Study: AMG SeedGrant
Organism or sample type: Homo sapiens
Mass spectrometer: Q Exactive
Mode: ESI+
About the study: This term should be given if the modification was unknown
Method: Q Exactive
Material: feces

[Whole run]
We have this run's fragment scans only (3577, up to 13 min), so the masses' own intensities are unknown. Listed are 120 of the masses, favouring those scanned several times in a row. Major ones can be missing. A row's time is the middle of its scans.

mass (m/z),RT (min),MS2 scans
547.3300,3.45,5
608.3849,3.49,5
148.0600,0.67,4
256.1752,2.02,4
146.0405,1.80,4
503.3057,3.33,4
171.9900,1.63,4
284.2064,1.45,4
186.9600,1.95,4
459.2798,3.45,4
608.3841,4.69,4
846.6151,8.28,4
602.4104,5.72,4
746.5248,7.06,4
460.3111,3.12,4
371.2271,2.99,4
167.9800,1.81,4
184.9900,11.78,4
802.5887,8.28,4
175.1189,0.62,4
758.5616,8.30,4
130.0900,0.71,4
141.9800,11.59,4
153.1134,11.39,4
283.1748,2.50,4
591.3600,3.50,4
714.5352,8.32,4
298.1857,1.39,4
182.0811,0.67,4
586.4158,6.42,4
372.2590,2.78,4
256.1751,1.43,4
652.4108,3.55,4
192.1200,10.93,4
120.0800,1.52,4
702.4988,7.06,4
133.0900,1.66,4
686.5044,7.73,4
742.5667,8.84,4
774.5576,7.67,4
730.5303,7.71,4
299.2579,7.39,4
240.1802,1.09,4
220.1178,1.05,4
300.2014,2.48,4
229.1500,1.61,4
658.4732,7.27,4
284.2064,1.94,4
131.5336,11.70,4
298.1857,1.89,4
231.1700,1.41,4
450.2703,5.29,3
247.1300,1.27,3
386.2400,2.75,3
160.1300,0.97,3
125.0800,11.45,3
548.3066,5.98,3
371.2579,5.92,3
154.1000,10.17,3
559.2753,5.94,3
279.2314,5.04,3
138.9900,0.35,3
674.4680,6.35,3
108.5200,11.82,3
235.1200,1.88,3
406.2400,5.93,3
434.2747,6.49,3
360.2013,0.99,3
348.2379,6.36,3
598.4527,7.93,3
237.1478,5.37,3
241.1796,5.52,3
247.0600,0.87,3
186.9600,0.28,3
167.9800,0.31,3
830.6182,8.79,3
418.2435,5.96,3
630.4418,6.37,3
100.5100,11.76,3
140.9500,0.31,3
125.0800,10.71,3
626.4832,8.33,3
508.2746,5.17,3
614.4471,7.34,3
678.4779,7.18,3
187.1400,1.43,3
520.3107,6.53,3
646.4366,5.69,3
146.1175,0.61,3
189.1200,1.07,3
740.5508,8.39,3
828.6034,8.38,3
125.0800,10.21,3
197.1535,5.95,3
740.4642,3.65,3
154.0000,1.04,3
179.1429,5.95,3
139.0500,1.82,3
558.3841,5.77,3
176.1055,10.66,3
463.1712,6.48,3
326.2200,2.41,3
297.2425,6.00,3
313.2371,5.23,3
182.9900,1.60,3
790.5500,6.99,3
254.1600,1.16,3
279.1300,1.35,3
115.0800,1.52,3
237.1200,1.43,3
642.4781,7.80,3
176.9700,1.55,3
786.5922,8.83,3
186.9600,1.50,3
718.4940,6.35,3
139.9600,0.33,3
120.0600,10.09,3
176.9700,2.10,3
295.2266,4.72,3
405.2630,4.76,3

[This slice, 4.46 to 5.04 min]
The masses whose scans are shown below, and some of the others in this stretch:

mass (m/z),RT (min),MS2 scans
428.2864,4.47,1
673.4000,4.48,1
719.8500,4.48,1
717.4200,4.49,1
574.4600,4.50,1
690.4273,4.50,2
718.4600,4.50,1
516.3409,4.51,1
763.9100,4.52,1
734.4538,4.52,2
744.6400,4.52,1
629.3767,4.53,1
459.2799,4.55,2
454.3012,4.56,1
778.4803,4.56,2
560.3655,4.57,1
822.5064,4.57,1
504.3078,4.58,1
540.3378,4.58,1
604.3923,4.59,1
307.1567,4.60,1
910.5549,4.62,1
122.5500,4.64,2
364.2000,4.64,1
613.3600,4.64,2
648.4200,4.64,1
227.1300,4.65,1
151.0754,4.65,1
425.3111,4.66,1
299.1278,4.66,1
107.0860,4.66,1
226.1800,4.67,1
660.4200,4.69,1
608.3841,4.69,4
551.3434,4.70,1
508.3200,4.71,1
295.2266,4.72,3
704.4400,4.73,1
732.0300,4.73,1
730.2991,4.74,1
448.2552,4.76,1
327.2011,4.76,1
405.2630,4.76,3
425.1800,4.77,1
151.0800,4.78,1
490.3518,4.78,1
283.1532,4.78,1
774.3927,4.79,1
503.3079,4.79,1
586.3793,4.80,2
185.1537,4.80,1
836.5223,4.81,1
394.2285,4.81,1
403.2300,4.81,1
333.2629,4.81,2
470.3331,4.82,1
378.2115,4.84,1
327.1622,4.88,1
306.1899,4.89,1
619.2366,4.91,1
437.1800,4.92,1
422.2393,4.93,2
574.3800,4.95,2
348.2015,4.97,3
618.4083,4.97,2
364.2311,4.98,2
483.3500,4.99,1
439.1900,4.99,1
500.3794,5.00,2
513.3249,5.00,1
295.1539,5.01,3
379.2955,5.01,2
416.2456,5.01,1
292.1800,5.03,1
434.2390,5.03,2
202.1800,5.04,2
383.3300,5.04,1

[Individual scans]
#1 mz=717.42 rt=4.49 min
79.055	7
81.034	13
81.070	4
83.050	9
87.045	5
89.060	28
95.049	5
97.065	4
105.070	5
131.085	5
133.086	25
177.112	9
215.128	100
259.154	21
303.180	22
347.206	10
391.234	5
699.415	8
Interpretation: Small ions: 131.085 C10H11+, 89.060 C4H9O2+, 87.045 C4H7O2+, 83.050 C5H7O+, 81.034 C5H5O+, 79.055 C6H7+. Often a marker: 89.060 (polyethylene glycol unit); isomers are possible.

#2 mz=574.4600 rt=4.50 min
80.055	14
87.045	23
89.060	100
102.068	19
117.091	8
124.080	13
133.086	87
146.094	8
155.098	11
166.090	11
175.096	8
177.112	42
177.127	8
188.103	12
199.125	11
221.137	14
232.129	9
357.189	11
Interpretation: Small ions: 117.091 C6H13O2+, 89.060 C4H9O2+, 87.045 C4H7O2+. Often a marker: 89.060 (polyethylene glycol unit); isomers are possible.

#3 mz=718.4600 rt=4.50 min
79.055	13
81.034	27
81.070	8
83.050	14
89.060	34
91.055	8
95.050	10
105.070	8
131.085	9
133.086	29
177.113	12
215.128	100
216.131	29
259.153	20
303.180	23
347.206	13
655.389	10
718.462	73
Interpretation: Small ions: 131.085 C10H11+, 105.070 C8H9+, 95.050 C6H7O+, 91.055 C7H7+, 89.060 C4H9O2+, 83.050 C5H7O+, 81.070 C6H9+, 81.034 C5H5O+, 79.055 C6H7+. Often a marker: 89.060 (polyethylene glycol unit); isomers are possible.

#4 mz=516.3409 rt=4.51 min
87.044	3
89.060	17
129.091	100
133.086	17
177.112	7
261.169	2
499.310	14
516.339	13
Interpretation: Small ions: 129.091 C7H13O2+, 89.060 C4H9O2+. Often a marker: 89.060 (polyethylene glycol unit); isomers are possible.

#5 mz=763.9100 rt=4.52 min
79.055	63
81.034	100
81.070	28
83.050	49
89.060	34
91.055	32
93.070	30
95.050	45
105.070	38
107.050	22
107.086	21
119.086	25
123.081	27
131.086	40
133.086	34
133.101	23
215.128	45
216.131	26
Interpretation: Small ions: 131.086 C10H11+, 123.081 C8H11O+, 119.086 C9H11+, 107.086 C8H11+, 107.050 C7H7O+, 105.070 C8H9+, 95.050 C6H7O+, 93.070 C7H9+, 91.055 C7H7+, 89.060 C4H9O2+, 83.050 C5H7O+, 81.070 C6H9+, 81.034 C5H5O+, 79.055 C6H7+. Often a marker: 91.055 (benzyl or tropylium), 89.060 (polyethylene glycol unit); isomers are possible.

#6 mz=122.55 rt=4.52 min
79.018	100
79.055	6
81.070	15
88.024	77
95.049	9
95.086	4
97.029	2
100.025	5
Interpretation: Not annotated.

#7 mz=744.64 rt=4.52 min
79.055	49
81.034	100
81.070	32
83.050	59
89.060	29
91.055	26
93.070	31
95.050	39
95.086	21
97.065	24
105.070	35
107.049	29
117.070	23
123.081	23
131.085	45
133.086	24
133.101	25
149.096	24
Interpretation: Small ions: 131.085 C10H11+, 123.081 C8H11O+, 117.070 C9H9+, 107.049 C7H7O+, 105.070 C8H9+, 97.065 C6H9O+, 95.086 C7H11+, 95.050 C6H7O+, 93.070 C7H9+, 91.055 C7H7+, 89.060 C4H9O2+, 83.050 C5H7O+, 81.070 C6H9+, 81.034 C5H5O+, 79.055 C6H7+. Often a marker: 91.055 (benzyl or tropylium), 89.060 (polyethylene glycol unit); isomers are possible.

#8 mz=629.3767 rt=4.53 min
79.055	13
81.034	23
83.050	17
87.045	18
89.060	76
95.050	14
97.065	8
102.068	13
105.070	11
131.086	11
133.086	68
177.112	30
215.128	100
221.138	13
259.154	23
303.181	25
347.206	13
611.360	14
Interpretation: Small ions: 131.086 C10H11+, 105.070 C8H9+, 97.065 C6H9O+, 95.050 C6H7O+, 89.060 C4H9O2+, 87.045 C4H7O2+, 83.050 C5H7O+, 81.034 C5H5O+, 79.055 C6H7+. Often a marker: 89.060 (polyethylene glycol unit); isomers are possible.

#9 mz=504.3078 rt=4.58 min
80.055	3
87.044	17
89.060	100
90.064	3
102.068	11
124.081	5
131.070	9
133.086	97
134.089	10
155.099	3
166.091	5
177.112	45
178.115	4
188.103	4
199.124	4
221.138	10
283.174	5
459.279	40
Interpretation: Small ions: 131.070 C6H11O3+, 89.060 C4H9O2+, 87.044 C4H7O2+. Often a marker: 89.060 (polyethylene glycol unit); isomers are possible.

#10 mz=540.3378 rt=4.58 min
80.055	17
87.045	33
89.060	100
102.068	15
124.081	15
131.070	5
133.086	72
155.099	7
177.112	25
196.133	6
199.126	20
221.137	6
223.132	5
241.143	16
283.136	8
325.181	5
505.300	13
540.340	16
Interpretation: Small ions: 89.060 C4H9O2+, 87.045 C4H7O2+. Often a marker: 89.060 (polyethylene glycol unit); isomers are possible.

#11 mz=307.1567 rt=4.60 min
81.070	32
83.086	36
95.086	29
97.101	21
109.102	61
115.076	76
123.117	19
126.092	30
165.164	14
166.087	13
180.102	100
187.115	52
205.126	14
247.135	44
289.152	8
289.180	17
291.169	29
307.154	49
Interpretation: Small ions: 165.164 C12H21+, 126.092 C7H12NO+, 123.117 C9H15+, 115.076 C6H11O2+, 109.102 C8H13+, 97.101 C7H13+, 95.086 C7H11+, 83.086 C6H11+, 81.070 C6H9+.

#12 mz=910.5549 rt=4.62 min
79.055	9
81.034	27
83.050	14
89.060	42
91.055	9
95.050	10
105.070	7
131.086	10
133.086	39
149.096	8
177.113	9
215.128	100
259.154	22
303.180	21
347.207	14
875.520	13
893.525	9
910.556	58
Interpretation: Small ions: 149.096 C10H13O+, 131.086 C10H11+, 105.070 C8H9+, 95.050 C6H7O+, 91.055 C7H7+, 89.060 C4H9O2+, 83.050 C5H7O+, 81.034 C5H5O+, 79.055 C6H7+. Often a marker: 89.060 (polyethylene glycol unit); isomers are possible.

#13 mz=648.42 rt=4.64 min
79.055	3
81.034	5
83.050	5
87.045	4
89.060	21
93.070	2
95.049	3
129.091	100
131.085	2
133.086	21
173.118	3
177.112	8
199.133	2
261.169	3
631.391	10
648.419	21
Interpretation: Small ions: 129.091 C7H13O2+, 89.060 C4H9O2+, 81.034 C5H5O+. Often a marker: 89.060 (polyethylene glycol unit); isomers are possible.

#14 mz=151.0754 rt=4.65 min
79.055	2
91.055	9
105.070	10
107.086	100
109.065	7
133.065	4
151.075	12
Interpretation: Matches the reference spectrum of Hydrocinnamic acid. Formula C9H10O2, ion [M+H]+, structure C(Cc1ccccc1)C(=O)O. The isomer 3,4-Dimethylbenzoic acid (Cc1ccc(C(=O)O)cc1C) fits about as well.
Annotated peaks:
79.055 C6H7+ (loss of C3H4O2)
91.055 C7H7+ (loss of C2H4O2)
105.070 C8H9+ (loss of CH2O2)
107.086 C8H11+ (loss of CO2)
133.065 C9H9O+ (loss of H2O)
151.075 precursor

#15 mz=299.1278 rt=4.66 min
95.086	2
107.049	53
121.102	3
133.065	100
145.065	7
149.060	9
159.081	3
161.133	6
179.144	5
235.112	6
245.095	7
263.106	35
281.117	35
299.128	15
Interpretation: Enterolactone, C18H18O4, [M+H]+, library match (level 2). SMILES O=C1OCC(Cc2cccc(O)c2)C1Cc1cccc(O)c1. Compound class: Lignans, neolignans and related compounds > Furanoid lignans.
Annotated peaks:
107.049 C7H7O+
121.102 C9H13+
133.065 C9H9O+
145.065 C10H9O+
149.060 C9H9O2+
159.081 C11H11O+
235.112 C17H15O+ (loss of CH2O2 + H2O)
245.095 C18H13O+ (loss of 3 H2O)
263.106 C18H15O2+ (loss of 2 H2O)
281.117 C18H17O3+ (loss of H2O)
299.128 precursor

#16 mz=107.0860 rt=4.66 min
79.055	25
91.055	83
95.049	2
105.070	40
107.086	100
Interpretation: Small ions: 105.070 C8H9+, 91.055 C7H7+, 79.055 C6H7+. Often a marker: 91.055 (benzyl or tropylium); isomers are possible.

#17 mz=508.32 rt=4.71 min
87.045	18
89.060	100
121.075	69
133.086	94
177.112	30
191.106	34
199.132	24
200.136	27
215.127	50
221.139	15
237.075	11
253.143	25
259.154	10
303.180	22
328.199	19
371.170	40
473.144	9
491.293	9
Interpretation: Small ions: 121.075 C7H9N2+, 89.060 C4H9O2+, 87.045 C4H7O2+. Often a marker: 89.060 (polyethylene glycol unit); isomers are possible.

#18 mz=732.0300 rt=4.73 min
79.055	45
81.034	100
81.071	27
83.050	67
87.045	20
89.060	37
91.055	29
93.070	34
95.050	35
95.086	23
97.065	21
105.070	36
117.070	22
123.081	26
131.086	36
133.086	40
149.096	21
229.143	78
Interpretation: Small ions: 131.086 C10H11+, 123.081 C8H11O+, 117.070 C9H9+, 105.070 C8H9+, 97.065 C6H9O+, 95.086 C7H11+, 95.050 C6H7O+, 93.070 C7H9+, 91.055 C7H7+, 89.060 C4H9O2+, 87.045 C4H7O2+, 83.050 C5H7O+, 81.071 C6H9+, 81.034 C5H5O+, 79.055 C6H7+. Often a marker: 91.055 (benzyl or tropylium), 89.060 (polyethylene glycol unit); isomers are possible.

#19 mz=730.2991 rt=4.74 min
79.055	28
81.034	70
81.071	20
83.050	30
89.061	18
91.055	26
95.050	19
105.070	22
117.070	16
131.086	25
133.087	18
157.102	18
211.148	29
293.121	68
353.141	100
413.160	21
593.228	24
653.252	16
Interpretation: Small ions: 157.102 C12H13+, 131.086 C10H11+, 117.070 C9H9+, 105.070 C8H9+, 95.050 C6H7O+, 91.055 C7H7+, 83.050 C5H7O+, 81.071 C6H9+, 81.034 C5H5O+, 79.055 C6H7+. Often a marker: 91.055 (benzyl or tropylium); isomers are possible.

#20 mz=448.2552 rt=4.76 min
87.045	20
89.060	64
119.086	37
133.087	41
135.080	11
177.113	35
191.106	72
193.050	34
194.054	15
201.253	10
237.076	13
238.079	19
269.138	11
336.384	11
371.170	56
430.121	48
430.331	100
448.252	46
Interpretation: Small ions: 135.080 C9H11O+, 119.086 C9H11+, 89.060 C4H9O2+, 87.045 C4H7O2+. Often a marker: 89.060 (polyethylene glycol unit); isomers are possible.

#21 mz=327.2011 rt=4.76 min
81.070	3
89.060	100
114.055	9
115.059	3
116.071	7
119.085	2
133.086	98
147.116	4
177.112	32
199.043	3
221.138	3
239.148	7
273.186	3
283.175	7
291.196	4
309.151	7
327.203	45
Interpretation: Small ions: 116.071 C5H10NO2+, 114.055 C5H8NO2+, 89.060 C4H9O2+. Often a marker: 89.060 (polyethylene glycol unit); isomers are possible.

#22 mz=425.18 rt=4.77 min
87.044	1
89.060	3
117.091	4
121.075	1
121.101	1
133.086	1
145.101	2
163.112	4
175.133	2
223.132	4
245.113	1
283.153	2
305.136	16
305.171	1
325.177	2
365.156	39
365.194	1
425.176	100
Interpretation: Small ions: 117.091 C6H13O2+, 89.060 C4H9O2+.

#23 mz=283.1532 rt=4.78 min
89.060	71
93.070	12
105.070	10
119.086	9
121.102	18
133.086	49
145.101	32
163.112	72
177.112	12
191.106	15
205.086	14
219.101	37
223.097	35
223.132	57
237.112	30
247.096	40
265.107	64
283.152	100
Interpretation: Small ions: 145.101 C11H13+, 121.102 C9H13+, 119.086 C9H11+, 105.070 C8H9+, 93.070 C7H9+, 89.060 C4H9O2+. Often a marker: 89.060 (polyethylene glycol unit); isomers are possible.

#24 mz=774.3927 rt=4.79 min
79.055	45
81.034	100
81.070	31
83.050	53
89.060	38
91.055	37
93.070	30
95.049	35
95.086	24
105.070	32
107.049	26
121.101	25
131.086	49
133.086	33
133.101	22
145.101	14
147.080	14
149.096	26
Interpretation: Small ions: 149.096 C10H13O+, 145.101 C11H13+, 131.086 C10H11+, 121.101 C9H13+, 107.049 C7H7O+, 105.070 C8H9+, 95.086 C7H11+, 95.049 C6H7O+, 93.070 C7H9+, 91.055 C7H7+, 89.060 C4H9O2+, 83.050 C5H7O+, 81.070 C6H9+, 81.034 C5H5O+, 79.055 C6H7+. Often a marker: 91.055 (benzyl or tropylium), 89.060 (polyethylene glycol unit); isomers are possible.

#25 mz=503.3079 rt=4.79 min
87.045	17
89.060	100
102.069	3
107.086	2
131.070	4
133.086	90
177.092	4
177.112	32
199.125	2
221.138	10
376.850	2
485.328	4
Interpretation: Putatively undecaethylene glycol (C22H46O12, [M+H]+): C(COCCOCCOCCOCCOCCOCCOCCOCCO)OCCOCCO. Compound class: Organooxygen compounds.
Annotated peaks:
87.045 C4H7O2+
89.060 C4H9O2+
131.070 C6H11O3+
177.112 C8H17O4+
221.138 C10H21O5+

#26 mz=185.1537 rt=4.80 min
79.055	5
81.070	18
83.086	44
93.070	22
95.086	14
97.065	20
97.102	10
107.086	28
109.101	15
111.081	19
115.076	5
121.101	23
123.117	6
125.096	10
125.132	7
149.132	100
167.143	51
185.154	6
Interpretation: Neutral formula C11H20O2 ([M+H]+); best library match delta-Undecalactone, SMILES CCCCCCC1CCCC(=O)O1. Could also be gamma-Undecalactone (CCCCCCCC1CCC(=O)O1).
Annotated peaks:
81.070 C6H9+
83.086 C6H11+
93.070 C7H9+
95.086 C7H11+ (loss of C4H10O2)
97.065 C6H9O+ (loss of C5H12O)
107.086 C8H11+
109.101 C8H13+ (loss of C3H8O2)
111.081 C7H11O+ (loss of C4H10O)
121.101 C9H13+
123.117 C9H15+ (loss of C2H6O2)
125.096 C8H13O+ (loss of C3H8O)
149.132 C11H17+ (loss of 2 H2O)
167.143 C11H19O+ (loss of H2O)
185.154 precursor

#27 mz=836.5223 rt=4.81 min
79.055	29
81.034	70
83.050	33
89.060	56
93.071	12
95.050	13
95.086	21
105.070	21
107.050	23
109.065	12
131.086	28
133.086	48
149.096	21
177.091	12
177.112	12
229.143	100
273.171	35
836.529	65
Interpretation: Small ions: 131.086 C10H11+, 109.065 C7H9O+, 107.050 C7H7O+, 105.070 C8H9+, 95.086 C7H11+, 95.050 C6H7O+, 93.071 C7H9+, 89.060 C4H9O2+, 83.050 C5H7O+, 81.034 C5H5O+, 79.055 C6H7+. Often a marker: 89.060 (polyethylene glycol unit); isomers are possible.

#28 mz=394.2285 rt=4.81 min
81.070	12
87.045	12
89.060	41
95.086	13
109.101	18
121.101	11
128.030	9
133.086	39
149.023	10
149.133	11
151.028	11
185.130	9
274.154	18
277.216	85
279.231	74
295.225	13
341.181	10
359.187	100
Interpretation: Small ions: 149.133 C11H17+, 121.101 C9H13+, 109.101 C8H13+, 95.086 C7H11+, 89.060 C4H9O2+, 87.045 C4H7O2+, 81.070 C6H9+. Often a marker: 89.060 (polyethylene glycol unit); isomers are possible.

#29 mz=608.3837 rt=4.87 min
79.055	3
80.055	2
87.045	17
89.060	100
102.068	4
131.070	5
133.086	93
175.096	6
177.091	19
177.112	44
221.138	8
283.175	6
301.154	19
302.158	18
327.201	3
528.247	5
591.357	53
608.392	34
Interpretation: Formula C26H54O14, ion [M+NH4]+. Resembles HO-PEG13-OH (OCCOCCOCCOCCOCCOCCOCCOCCOCCOCCOCCOCCOCCO) but not peak for peak; possibly an isomer.
Annotated peaks:
87.045 C4H7O2+
89.060 C4H9O2+
177.112 C8H17O4+
221.138 C10H21O5+
608.392 precursor

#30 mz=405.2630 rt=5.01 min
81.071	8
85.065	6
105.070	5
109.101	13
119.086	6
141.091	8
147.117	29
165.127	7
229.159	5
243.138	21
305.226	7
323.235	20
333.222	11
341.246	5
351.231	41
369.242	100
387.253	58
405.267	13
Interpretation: Tentative: 3a-7,12-diketo-cholanic-acid (C24H36O5, [M+H]+), CC(CCC(=O)O)C1CCC2C3C(=O)CC4CC(O)CCC4(C)C3CC(=O)C12C, or a close isomer.
Annotated peaks:
105.070 C8H9+
109.101 C8H13+
119.086 C9H11+
147.117 C11H15+
229.159 C16H21O+
243.138 C16H19O2+
305.226 C23H29+
333.222 C24H29O+
351.231 C24H31O2+ (loss of 3 H2O)
369.242 C24H33O3+ (loss of 2 H2O)
387.253 C24H35O4+ (loss of H2O)
405.267 precursor

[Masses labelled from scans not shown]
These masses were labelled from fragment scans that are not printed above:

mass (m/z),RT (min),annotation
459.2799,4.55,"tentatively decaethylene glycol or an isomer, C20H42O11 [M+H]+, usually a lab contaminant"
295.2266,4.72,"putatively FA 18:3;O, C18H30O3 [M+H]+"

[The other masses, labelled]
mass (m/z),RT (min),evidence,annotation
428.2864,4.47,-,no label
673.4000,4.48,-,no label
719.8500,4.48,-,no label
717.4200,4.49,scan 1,no label
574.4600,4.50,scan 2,no label
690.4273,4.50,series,"likely a PEG-type polymer or detergent, in a series with steps of C2H4O"
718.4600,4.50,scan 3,no label
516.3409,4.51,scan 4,no label
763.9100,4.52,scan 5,no label
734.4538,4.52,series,"likely a PEG-type polymer or detergent, in a series with steps of C2H4O"
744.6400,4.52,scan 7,no label
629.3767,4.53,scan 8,no label
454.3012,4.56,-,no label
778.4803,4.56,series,"likely a PEG-type polymer or detergent, in a series with steps of C2H4O"
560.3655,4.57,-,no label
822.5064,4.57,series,"likely a PEG-type polymer or detergent, in a series with steps of C2H4O"
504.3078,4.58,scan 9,no label
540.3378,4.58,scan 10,no label
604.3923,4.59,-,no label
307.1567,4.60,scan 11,no label
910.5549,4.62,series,"likely a PEG-type polymer or detergent, in a series with steps of C2H4O"
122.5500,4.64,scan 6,no label
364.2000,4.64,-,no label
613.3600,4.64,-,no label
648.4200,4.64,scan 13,no label
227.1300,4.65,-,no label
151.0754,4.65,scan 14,"putatively Hydrocinnamic acid or an isomer, C9H10O2 [M+H]+"
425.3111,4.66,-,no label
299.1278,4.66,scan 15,"putatively Enterolactone, C18H18O4 [M+H]+"
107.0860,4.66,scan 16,no label
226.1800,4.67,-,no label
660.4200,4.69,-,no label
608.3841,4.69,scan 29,"tentatively HO-PEG13-OH or an isomer, C26H54O14 [M+NH4]+, usually a lab contaminant"
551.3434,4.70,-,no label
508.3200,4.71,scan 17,no label
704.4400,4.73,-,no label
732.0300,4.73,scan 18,no label
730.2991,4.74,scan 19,no label
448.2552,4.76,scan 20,no label
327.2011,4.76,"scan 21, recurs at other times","no label (perhaps background, or a peak's tail)"
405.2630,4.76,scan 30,"tentatively 3a-7,12-diketo-cholanic-acid or an isomer, C24H36O5 [M+H]+"
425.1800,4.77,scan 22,no label
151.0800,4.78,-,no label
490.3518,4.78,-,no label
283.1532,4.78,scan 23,no label
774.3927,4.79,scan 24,no label
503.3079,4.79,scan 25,"putatively undecaethylene glycol, C22H46O12 [M+H]+, usually a lab contaminant"
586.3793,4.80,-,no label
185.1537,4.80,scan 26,"putatively delta-Undecalactone or an isomer, C11H20O2 [M+H]+"
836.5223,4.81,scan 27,no label
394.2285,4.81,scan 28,no label
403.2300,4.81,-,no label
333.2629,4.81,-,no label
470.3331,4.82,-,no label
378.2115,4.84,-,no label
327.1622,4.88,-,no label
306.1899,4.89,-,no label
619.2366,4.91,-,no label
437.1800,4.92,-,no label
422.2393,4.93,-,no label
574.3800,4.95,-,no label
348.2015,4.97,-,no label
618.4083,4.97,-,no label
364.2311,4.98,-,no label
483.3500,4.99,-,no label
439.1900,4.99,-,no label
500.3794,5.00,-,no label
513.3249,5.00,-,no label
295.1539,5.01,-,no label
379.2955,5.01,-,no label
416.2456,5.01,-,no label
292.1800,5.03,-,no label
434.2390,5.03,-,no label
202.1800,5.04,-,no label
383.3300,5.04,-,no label